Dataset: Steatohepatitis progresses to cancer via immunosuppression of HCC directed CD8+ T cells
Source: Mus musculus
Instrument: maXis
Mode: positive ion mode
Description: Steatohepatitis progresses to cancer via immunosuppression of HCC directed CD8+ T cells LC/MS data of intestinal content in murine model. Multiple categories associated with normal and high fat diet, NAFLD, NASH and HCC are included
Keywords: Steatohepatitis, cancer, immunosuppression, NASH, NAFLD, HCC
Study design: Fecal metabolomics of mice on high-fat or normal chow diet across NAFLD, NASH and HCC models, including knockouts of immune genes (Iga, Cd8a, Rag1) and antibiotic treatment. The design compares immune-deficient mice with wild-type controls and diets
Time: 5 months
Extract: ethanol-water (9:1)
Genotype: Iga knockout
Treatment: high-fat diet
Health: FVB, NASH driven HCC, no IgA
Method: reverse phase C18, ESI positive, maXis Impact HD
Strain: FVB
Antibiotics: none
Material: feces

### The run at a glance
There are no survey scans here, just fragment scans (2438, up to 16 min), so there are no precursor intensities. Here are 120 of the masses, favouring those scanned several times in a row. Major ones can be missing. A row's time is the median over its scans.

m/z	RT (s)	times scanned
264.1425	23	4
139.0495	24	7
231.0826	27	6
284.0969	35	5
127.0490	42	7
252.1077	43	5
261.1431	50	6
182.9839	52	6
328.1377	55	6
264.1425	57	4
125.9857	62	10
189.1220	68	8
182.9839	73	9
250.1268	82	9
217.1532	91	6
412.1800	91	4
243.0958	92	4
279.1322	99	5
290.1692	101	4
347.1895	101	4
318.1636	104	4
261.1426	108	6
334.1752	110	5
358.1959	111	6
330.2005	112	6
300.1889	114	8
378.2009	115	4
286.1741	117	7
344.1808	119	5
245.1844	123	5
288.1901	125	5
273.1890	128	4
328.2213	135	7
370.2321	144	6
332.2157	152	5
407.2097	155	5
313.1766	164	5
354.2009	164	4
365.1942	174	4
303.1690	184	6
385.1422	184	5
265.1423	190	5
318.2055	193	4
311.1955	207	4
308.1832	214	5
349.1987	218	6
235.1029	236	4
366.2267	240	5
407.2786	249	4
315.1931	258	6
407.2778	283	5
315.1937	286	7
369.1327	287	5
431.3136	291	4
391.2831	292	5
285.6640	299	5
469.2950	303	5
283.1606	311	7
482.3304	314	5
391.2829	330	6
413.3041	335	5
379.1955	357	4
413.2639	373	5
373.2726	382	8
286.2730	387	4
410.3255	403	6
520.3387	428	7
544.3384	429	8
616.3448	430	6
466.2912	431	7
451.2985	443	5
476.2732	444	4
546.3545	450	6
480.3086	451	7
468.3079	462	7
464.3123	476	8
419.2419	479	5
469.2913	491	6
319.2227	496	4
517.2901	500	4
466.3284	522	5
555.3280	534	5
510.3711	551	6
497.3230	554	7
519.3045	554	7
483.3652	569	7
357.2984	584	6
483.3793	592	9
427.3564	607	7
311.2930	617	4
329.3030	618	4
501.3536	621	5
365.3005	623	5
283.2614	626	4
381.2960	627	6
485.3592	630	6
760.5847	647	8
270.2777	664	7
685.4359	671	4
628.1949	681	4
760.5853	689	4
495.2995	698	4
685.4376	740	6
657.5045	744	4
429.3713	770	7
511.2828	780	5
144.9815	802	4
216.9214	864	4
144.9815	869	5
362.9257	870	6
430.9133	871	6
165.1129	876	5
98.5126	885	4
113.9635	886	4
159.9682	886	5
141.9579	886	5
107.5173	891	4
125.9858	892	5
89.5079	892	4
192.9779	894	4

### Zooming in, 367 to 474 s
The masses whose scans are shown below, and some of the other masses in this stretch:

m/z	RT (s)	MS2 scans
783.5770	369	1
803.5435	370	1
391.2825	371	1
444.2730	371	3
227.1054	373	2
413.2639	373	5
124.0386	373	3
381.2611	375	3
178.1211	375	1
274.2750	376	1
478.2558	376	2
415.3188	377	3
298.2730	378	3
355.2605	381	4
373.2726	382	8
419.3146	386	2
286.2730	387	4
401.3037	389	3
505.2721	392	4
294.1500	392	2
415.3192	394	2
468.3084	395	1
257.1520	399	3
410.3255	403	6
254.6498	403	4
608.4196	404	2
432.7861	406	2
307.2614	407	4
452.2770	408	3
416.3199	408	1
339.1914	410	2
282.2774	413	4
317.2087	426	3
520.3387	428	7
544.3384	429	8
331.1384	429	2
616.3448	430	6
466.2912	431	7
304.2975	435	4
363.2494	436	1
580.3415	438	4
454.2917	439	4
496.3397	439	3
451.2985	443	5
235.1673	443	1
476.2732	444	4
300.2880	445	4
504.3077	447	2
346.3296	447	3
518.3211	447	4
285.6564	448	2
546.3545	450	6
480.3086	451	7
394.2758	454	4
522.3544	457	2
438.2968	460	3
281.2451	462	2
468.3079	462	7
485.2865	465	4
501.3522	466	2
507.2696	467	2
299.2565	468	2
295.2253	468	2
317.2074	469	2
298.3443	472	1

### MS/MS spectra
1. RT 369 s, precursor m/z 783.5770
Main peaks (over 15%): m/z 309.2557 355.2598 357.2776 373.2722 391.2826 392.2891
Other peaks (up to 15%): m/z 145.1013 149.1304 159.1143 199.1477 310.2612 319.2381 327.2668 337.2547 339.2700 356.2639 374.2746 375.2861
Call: Best ion formula, uncertain: C48H79O8+. This scan alone may not settle the call. Estimated probability 0.77.
Fragment ions:
  145.1013 C11H13+
  149.1304 C11H17+
  199.1477 C15H19+
  309.2557 C23H33+
  319.2381 C24H31+
  327.2668 C23H35O+
  339.2700 C24H35O+
  355.2598 C24H35O2+
  357.2776 C24H37O2+
  373.2722 C24H37O3+
  375.2861 C24H39O3+
  391.2826 C24H39O4+

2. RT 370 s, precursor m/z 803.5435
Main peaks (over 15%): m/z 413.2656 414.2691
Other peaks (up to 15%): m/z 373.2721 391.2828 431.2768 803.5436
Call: Composition C48H76NaO8+; not identified further. Estimated probability 1.00.

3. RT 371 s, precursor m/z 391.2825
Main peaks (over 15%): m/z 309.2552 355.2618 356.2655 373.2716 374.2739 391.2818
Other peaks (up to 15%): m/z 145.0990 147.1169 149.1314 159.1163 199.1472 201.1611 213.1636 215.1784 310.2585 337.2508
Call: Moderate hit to 12-Ketolithocholic acid, CC(CCC(=O)O)C1CCC2C3CCC4CC(O)CCC4(C)C3CC(=O)C12C; C24H38O4 as [M+H]+. The formula is firmer than the structure.
Fragment ions:
  149.1314 C11H17+
  199.1472 C15H19+
  201.1611 C15H21+
  213.1636 C16H21+
  215.1784 C16H23+
  309.2552 C23H33+
  337.2508 C24H33O+
  355.2618 C24H35O2+
  373.2716 C24H37O3+
  391.2818 precursor

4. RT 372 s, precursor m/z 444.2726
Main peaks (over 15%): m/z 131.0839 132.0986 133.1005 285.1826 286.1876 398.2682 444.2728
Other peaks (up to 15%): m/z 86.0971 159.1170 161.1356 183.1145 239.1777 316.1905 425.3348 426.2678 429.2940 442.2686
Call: Likely formula C26H37NO5 ([M+H]+, ion C26H38NO5+). Estimated probability 0.82. Likely class: Prenol lipids.
Possible structures for C26H37NO5 [M+H]+ (probability):
  CCC(C)C(NC(=O)C(C)c1ccc2c(c1)CCC1C(C)(C(=O)O)CCCC21C)C(=O)O (in silico) (0.10)
  not listed (0.90)
Fragment ions:
  86.0971 C5H12N+
  131.0839 C10H11+
  133.1005 C10H13+
  159.1170 C12H15+
  183.1145 C14H15+
  239.1777 C18H23+
  285.1826 C19H25O2+
  316.1905 C19H26NO3+
  398.2682 C25H36NO3+
  444.2728 precursor

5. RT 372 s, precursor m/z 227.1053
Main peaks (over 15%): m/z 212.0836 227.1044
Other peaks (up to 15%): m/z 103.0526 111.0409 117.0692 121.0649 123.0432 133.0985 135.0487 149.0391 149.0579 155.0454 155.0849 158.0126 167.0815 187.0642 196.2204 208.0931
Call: Best ion formula, uncertain: C15H15O2+.

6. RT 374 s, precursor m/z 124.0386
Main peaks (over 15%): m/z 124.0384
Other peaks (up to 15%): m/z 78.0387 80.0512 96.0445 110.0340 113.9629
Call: Likely formula C6H5NO2 ([M+H]+, ion C6H6NO2+).

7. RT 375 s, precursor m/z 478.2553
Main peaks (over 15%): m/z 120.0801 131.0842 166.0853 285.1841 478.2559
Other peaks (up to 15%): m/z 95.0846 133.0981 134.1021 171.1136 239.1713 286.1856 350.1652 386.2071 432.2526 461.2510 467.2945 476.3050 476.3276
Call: Best ion formula, uncertain: C29H36NO5+. Estimated probability 0.61.
Fragment ions:
  95.0846 C7H11+
  120.0801 C8H10N+
  131.0842 C10H11+
  166.0853 C9H12NO2+
  285.1841 C19H25O2+
  432.2526 C28H34NO3+
  478.2559 precursor

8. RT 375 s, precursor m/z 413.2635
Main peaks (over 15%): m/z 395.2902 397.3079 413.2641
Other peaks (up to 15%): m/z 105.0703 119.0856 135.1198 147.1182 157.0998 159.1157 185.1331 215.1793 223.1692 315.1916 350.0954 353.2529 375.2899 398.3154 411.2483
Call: Elutes with scan 3, and the two masses fit one molecule, C24H38O4, as [M+H]+ there and [M+Na]+ here. The ion is then C24H38NaO4+.

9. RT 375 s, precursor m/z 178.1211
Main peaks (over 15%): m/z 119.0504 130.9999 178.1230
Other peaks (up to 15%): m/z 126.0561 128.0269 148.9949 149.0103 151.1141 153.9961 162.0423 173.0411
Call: Best ion formula, uncertain: C11H16NO+. This scan alone may not settle the call.

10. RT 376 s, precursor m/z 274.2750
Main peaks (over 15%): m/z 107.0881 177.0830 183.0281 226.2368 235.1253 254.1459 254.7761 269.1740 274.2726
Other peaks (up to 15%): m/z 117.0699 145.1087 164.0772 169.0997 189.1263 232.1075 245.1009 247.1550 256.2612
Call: Best ion formula, uncertain: C16H36NO2+. This scan alone may not settle the call. Some main peaks are unassigned, so the spectrum may be mixed.

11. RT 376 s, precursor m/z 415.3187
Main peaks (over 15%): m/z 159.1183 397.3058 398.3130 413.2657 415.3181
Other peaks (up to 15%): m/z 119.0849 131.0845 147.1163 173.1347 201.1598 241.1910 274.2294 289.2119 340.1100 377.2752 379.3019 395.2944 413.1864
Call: Composition C27H43O3+; not identified further. Estimated probability 0.99.
Fragment ions:
  119.0849 C9H11+
  131.0845 C10H11+
  147.1163 C11H15+
  379.3019 C27H39O+
  397.3058 C27H41O2+
  415.3181 precursor

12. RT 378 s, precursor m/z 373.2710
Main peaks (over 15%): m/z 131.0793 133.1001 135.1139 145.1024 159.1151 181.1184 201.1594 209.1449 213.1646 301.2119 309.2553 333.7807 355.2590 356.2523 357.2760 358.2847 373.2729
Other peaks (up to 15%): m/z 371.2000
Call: Best ion formula, uncertain: C24H37O3+.

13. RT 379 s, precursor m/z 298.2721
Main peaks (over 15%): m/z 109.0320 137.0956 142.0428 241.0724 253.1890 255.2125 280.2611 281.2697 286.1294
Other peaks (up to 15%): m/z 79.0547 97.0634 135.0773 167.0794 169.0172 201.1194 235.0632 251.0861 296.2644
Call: Composition C18H36NO2+; not identified further.

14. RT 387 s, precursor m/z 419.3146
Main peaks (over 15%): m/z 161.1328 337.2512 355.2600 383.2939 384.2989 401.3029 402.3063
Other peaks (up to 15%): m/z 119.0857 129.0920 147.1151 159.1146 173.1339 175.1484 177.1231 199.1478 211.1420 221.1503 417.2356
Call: Composition C26H43O4+; not identified further. Estimated probability 1.00.
Fragment ions:
  119.0857 C9H11+
  129.0920 C7H13O2+
  147.1151 C11H15+
  161.1328 C12H17+
  175.1484 C13H19+
  199.1478 C15H19+
  337.2512 C24H33O+
  355.2600 C24H35O2+
  383.2939 C26H39O2+
  401.3029 C26H41O3+

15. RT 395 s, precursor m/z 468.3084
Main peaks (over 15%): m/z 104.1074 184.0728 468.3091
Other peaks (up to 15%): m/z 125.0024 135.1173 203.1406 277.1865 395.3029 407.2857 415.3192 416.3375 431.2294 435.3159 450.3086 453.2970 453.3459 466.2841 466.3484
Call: Level 3: LPC 14:0 | C22H46NO7P | [M+H]+.
Fragment ions:
  104.1074 C5H14NO+
  135.1173 C10H15+
  184.0728 C5H15NO4P+
  203.1406 C14H19O+
  468.3091 precursor

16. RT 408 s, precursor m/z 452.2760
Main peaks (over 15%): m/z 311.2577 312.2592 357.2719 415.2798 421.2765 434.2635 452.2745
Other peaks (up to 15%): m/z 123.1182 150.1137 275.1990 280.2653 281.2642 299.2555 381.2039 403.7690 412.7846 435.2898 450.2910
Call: LPE 16:1, C21H42NO7P, [M+H]+; lysophosphatidylethanolamine by its class-specific fragments.
Fragment ions:
  275.1990 C18H27O2+
  280.2653 C18H34NO+
  299.2555 C18H35O3+
  311.2577 C19H35O3+
  381.2039 C17H34O7P+
  434.2635 C21H41NO6P+
  452.2745 precursor

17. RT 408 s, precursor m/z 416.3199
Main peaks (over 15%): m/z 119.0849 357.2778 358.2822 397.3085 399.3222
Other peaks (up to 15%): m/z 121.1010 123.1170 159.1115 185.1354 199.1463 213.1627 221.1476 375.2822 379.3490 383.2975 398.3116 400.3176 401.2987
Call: Small ions: 123.1170 C9H15+, 121.1010 C9H13+. Candidate ion formulas, none certain: C23H46NO3S+, score 0.20.

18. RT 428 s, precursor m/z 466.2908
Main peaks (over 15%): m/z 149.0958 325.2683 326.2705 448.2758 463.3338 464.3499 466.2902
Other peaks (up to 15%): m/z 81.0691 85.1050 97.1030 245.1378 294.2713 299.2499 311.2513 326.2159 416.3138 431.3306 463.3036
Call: LPE 17:1, C22H44NO7P, [M+H]+; lysophosphatidylethanolamine by its class-specific fragments. The chain is known only by its carbons and double bonds.
Fragment ions:
  81.0691 C6H9+
  149.0958 C10H13O+
  466.2902 precursor

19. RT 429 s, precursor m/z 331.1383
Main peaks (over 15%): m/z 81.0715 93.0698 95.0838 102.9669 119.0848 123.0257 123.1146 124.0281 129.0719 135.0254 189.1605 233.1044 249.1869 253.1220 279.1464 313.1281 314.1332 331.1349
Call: Losses from the precursor: H2O to 313.1281. Small ions: 93.0698 C7H9+.

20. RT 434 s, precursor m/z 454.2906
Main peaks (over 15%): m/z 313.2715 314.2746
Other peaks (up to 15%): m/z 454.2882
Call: Level 3: LPE 16:0 | C21H44NO7P | [M+H]+.
Fragment ions:
  313.2715 C19H37O3+
  454.2882 precursor

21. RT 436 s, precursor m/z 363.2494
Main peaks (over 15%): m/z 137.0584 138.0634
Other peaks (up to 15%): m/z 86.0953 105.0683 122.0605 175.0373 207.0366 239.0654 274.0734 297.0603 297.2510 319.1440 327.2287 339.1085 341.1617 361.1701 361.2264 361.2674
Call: Best ion formula, uncertain: C22H35O4+. This scan alone may not settle the call. Estimated probability 0.79.
Fragment ions:
  105.0683 C8H9+
  137.0584 C8H9O2+
  175.0373 C10H7O3+
  327.2287 C22H31O2+

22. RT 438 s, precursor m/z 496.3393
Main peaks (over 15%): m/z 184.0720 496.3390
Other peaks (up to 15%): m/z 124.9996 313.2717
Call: Composition C24H51NO7P+; not identified further. Estimated probability 0.99. Likely class: Glycerophospholipids.
Fragment ions:
  124.9996 C2H6O4P+
  184.0720 C5H15NO4P+
  313.2717 C19H37O3+
  496.3390 precursor

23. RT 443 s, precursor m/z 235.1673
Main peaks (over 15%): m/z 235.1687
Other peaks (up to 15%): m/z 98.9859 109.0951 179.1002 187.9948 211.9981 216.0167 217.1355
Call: Best ion formula, uncertain: C15H23O2+. This scan alone may not settle the call.

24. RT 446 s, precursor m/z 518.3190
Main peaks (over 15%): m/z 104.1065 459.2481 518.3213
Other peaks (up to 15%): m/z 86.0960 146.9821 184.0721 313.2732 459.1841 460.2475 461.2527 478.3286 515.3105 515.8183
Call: [M+Na]+ of LPC 16:0, C24H50NO7P. Estimated probability 0.91.
Fragment ions:
  86.0960 C5H12N+
  104.1065 C5H14NO+
  313.2732 C19H37O3+
  459.2481 C21H41NaO7P+
  518.3213 precursor

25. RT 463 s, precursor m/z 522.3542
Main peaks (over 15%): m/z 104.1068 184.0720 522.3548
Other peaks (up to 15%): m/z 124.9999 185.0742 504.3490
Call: Level 3: LPC 18:1 | C26H52NO7P | [M+H]+.
Fragment ions:
  104.1068 C5H14NO+
  124.9999 C2H6O4P+
  184.0720 C5H15NO4P+
  522.3548 precursor

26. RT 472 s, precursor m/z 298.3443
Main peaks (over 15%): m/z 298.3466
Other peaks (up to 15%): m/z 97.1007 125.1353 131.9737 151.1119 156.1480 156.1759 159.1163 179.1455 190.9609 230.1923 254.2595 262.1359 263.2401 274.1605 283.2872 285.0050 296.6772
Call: Small ions: 97.1007 C7H13+.

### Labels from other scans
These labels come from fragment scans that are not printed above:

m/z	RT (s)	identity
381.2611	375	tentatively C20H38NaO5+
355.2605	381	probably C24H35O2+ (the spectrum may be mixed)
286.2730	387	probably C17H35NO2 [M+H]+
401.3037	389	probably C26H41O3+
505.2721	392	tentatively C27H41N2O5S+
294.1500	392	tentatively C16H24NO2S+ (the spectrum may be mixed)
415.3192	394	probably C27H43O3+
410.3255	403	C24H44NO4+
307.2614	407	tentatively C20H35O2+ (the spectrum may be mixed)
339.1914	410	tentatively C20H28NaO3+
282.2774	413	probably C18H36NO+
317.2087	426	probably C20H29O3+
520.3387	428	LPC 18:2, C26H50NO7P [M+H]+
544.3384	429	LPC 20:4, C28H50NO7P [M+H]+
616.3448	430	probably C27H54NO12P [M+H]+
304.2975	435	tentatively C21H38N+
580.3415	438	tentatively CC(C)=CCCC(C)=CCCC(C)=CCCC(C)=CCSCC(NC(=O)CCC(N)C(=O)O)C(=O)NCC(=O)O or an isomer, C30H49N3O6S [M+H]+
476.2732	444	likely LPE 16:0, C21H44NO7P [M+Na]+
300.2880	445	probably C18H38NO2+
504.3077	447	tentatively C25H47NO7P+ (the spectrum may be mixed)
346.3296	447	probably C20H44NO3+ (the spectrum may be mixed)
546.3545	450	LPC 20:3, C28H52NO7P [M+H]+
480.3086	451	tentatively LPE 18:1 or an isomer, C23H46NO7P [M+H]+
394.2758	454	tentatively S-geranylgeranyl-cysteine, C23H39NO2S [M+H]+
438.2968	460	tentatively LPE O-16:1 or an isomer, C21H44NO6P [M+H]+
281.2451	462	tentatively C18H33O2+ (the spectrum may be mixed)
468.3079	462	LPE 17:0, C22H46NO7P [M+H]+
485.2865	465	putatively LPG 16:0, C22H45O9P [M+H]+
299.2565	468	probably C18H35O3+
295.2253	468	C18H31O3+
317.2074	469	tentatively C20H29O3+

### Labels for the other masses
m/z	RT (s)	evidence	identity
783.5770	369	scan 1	tentatively C48H79O8+
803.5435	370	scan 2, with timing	probably [2M+Na]+ of the molecule that gives 391.2825 (tentatively 12-Ketolithocholic acid or an isomer)
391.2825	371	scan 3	tentatively 12-Ketolithocholic acid or an isomer, C24H38O4 [M+H]+
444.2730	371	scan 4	probably C26H37NO5 [M+H]+
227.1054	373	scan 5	tentatively C15H15O2+
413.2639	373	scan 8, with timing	probably [M+Na]+ of the molecule that gives 391.2825 (tentatively 12-Ketolithocholic acid or an isomer)
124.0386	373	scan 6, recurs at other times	probably C6H5NO2 [M+H]+ (perhaps background, or a peak's tail)
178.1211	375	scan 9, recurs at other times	tentatively C11H16NO+ (perhaps background, or a peak's tail)
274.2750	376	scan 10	tentatively C16H36NO2+ (the spectrum may be mixed)
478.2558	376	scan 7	tentatively C29H36NO5+
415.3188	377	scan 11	C27H43O3+
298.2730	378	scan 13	probably C18H36NO2+
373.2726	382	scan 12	tentatively C24H37O3+
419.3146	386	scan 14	C26H43O4+
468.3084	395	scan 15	LPC 14:0, C22H46NO7P [M+H]+
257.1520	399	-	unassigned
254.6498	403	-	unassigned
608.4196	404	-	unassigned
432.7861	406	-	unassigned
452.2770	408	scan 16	LPE 16:1, C21H42NO7P [M+H]+
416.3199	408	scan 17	unassigned
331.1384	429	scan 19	unassigned
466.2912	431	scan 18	LPE 17:1, C22H44NO7P [M+H]+
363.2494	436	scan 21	tentatively C22H35O4+
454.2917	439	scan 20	LPE 16:0, C21H44NO7P [M+H]+
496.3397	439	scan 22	C24H51NO7P+
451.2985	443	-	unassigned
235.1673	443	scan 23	tentatively C15H23O2+
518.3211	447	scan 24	LPC 16:0, C24H50NO7P [M+Na]+
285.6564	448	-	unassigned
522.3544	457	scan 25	LPC 18:1, C26H52NO7P [M+H]+
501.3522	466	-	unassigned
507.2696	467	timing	probably [M+Na]+ of the molecule that gives 485.2865 (putatively LPG 16:0)
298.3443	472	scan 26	unassigned

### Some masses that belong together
- At 371 s, 3 masses probably come from one molecule, tentatively 12-Ketolithocholic acid or an isomer (C24H38O4): 391.2825 [M+H]+, 413.2639 [M+Na]+ and 803.5435 [2M+Na]+.
- At 465 s, 2 masses probably come from one molecule, putatively LPG 16:0 (C22H45O9P): 485.2865 [M+H]+ and 507.2696 [M+Na]+.